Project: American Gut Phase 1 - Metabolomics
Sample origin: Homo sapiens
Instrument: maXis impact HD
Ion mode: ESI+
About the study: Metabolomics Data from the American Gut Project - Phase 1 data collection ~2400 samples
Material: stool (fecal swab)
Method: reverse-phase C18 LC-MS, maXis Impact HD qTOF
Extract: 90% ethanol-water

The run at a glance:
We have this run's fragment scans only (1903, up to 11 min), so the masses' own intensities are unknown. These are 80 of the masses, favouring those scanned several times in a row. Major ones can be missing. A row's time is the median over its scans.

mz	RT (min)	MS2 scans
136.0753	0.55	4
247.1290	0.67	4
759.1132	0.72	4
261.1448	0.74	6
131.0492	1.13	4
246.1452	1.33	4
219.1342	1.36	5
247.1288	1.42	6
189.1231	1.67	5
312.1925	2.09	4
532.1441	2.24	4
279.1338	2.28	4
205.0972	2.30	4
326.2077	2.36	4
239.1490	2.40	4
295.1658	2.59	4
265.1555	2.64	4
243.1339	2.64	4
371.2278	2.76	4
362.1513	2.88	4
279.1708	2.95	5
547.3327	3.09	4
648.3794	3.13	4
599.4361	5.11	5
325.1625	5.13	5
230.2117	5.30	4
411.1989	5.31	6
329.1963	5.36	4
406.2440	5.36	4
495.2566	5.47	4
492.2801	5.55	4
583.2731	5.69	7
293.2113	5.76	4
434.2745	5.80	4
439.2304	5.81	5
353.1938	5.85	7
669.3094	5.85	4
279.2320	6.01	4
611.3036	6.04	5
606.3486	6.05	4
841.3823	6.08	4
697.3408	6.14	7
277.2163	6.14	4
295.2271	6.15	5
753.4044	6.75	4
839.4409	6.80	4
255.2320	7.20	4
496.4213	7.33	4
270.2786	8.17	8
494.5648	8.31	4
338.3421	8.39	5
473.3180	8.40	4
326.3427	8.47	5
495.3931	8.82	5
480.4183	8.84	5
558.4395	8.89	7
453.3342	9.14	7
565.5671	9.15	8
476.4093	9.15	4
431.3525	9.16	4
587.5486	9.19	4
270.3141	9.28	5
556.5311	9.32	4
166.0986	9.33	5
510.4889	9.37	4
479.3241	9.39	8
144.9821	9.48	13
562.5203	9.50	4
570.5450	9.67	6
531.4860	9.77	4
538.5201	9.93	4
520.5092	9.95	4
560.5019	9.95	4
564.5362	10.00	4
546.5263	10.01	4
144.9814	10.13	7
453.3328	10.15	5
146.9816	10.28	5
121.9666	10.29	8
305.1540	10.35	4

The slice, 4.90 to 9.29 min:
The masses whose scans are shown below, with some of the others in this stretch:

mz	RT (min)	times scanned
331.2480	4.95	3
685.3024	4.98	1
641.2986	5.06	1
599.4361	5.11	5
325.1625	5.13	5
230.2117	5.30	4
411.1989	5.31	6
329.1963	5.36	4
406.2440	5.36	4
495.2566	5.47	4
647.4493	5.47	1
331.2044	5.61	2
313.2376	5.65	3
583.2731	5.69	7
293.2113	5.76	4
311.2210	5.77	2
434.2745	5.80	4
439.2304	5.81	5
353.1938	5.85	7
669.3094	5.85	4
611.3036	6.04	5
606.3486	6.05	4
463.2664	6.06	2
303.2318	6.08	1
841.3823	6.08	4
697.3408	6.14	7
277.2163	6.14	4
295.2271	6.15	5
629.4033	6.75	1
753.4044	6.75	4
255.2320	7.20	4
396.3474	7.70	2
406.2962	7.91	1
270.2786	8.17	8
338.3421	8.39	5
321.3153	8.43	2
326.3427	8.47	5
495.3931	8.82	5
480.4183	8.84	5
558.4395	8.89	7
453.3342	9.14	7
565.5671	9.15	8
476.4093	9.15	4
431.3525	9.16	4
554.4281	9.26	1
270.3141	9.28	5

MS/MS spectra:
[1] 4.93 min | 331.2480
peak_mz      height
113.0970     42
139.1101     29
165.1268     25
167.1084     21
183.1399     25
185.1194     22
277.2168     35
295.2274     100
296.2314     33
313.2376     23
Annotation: Best ion formula, uncertain: C18H35O5+.

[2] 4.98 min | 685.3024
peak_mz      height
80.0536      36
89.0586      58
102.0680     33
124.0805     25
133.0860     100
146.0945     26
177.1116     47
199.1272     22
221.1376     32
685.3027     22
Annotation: Fragments with one fitting formula: 89.0586 C4H9O2+. Commonly read as 89.0586 (polyethylene glycol unit), though other structures fit.

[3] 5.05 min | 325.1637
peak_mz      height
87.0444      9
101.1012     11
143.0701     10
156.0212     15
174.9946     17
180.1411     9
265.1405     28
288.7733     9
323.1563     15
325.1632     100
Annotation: Best ion formula, uncertain: C15H26NaO6+. A better scan would help confirm this.

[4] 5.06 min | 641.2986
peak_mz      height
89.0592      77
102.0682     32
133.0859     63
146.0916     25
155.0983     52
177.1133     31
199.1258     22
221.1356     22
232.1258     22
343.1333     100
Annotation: Fragments with one fitting formula: 146.0916 C5H12N3O2+, 89.0592 C4H9O2+. Commonly read as 89.0592 (polyethylene glycol unit), though other structures fit.

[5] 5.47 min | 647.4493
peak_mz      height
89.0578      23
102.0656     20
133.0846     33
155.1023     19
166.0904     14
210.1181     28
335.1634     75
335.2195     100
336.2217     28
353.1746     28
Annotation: Ion formula C36H64NaO8+; adduct and structure open. A better scan would help confirm this.

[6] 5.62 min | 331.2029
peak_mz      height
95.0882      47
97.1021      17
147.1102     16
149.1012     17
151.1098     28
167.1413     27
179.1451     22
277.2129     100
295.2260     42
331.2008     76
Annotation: Mass differences fit HCl to 295.2260.

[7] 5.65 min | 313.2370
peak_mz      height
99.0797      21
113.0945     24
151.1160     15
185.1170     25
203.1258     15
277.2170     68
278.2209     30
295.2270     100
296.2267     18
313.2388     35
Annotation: Ion formula C18H33O4+; adduct and structure open.
Fragment ions:
  m/z 313.2388 C18H33O4+ precursor
  m/z 295.2270 C18H31O3+ (H2O lost)
  m/z 277.2170 C18H29O2+ (2 H2O lost)
  m/z 185.1170 C10H17O3+
  m/z 99.0797 C6H11O+

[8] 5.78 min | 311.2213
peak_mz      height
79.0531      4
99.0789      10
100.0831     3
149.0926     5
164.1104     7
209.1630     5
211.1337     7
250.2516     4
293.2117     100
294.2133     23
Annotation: A weak lead: FA 18:3;O2, C18H30O4, [M+H]+.
Fragment ions:
  m/z 293.2117 C18H29O3+ (H2O lost)
  m/z 211.1337 C12H19O3+

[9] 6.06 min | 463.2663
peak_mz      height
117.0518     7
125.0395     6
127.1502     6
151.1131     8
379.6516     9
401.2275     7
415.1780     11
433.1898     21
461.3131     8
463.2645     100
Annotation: No confident match or formula.

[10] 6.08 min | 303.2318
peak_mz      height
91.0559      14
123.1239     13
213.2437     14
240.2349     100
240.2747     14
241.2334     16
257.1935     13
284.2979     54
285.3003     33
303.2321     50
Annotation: Best ion formula, uncertain: C20H31O2+.

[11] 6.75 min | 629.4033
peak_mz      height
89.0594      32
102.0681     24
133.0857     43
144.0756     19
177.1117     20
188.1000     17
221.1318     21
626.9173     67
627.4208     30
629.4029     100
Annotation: Fragments with one fitting formula: 144.0756 C5H10N3O2+, 89.0594 C4H9O2+. Commonly read as 89.0594 (polyethylene glycol unit), though other structures fit.

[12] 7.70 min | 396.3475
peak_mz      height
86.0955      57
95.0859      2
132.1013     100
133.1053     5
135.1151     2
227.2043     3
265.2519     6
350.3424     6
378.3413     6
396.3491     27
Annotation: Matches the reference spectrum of FA 18:1 amide of leucine: C24H45NO3, ion [M+H]+. Double-bond position and branching are not determined.
Fragment ions:
  m/z 396.3491 C24H46NO3+ precursor
  m/z 350.3424 C23H44NO+ (CH2O2 lost)
  m/z 265.2519 C18H33O+
  m/z 132.1013 C6H14NO2+
  m/z 95.0859 C7H11+
  m/z 86.0955 C5H12N+

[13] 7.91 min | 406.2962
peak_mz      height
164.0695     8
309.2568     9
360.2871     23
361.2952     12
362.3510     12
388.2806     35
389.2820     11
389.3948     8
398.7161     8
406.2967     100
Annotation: Best ion formula, uncertain: C24H40NO4+.

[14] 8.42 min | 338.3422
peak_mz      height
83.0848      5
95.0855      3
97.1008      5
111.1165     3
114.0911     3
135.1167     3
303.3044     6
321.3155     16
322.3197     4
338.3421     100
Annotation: C22H43NO, seen as [M+H]+: FA 22:1 amide. Double-bond position and branching are not determined.
Fragment ions:
  m/z 338.3421 C22H44NO+ precursor
  m/z 321.3155 C22H41O+ (NH3 lost)
  m/z 303.3044 C22H39+ (H2O + NH3 lost)
  m/z 135.1167 C10H15+
  m/z 114.0911 C6H12NO+
  m/z 111.1165 C8H15+
  m/z 97.1008 C7H13+
  m/z 95.0855 C7H11+
  m/z 83.0848 C6H11+

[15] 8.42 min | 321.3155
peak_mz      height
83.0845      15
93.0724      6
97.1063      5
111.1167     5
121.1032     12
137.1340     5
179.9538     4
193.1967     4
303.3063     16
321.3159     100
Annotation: Appears at about the same time as scan 14, and the two masses fit one molecule, C22H43NO, as [M+H]+ there and [M+H-NH3]+ here. That would make the ion C22H41O+.

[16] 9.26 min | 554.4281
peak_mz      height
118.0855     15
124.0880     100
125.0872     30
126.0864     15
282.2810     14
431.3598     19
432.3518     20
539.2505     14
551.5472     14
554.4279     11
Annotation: Fragments with one fitting formula: 118.0855 C5H12NO2+.

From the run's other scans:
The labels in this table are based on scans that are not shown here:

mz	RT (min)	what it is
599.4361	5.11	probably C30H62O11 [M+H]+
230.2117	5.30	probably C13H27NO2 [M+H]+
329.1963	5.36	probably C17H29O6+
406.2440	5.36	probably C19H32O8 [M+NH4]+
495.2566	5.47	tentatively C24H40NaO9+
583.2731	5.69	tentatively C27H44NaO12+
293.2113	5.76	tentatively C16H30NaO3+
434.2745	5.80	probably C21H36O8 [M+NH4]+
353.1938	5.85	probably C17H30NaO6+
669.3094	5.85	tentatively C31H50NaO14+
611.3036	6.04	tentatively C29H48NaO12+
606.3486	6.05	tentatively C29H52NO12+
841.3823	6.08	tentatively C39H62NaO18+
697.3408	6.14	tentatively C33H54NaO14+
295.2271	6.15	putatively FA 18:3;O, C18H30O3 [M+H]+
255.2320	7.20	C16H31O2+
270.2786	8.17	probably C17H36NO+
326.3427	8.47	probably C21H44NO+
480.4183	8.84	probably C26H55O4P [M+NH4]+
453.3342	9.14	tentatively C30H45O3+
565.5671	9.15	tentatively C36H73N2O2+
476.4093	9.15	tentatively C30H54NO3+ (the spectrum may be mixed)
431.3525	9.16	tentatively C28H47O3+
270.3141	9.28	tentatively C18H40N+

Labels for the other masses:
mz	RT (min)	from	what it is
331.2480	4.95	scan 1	tentatively C18H35O5+
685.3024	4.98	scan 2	no label
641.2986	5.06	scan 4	no label
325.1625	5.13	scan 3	tentatively C15H26NaO6+
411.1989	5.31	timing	probably [M+Na]+ of the molecule that gives 406.2440 (C19H32O8)
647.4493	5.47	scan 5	probably C36H64NaO8+
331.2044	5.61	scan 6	no label
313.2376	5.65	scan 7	C18H33O4+
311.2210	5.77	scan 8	tentatively FA 18:3;O2, C18H30O4 [M+H]+
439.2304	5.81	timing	probably [M+Na]+ of the molecule that gives 434.2745 (C21H36O8)
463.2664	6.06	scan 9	no label
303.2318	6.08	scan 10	tentatively C20H31O2+
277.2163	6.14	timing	probably [M+H-H2O]+ of the molecule that gives 295.2271 (putatively FA 18:3;O)
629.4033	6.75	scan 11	no label
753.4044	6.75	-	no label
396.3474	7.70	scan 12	putatively FA 18:1 amide of leucine, C24H45NO3 [M+H]+
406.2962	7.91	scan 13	tentatively C24H40NO4+
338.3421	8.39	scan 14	putatively FA 22:1 amide, C22H43NO [M+H]+, usually a lab contaminant
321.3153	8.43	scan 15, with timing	probably [M+H-NH3]+ of the molecule that gives 338.3421 (putatively FA 22:1 amide), usually a lab contaminant
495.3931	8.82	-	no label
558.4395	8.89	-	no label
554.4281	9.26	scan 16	no label

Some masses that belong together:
- At 5.36 min, 2 masses probably come from one molecule, C19H32O8: 406.2440 [M+NH4]+ and 411.1989 [M+Na]+.
- At 5.80 min, 2 masses probably come from one molecule, C21H36O8: 434.2745 [M+NH4]+ and 439.2304 [M+Na]+.
- At 6.15 min, 2 masses probably come from one molecule, putatively FA 18:3;O (C18H30O3): 295.2271 [M+H]+ and 277.2163 [M+H-H2O]+.
- At 8.39 min, 2 masses probably come from one molecule, putatively FA 22:1 amide (C22H43NO), usually a lab contaminant: 338.3421 [M+H]+ and 321.3153 [M+H-NH3]+.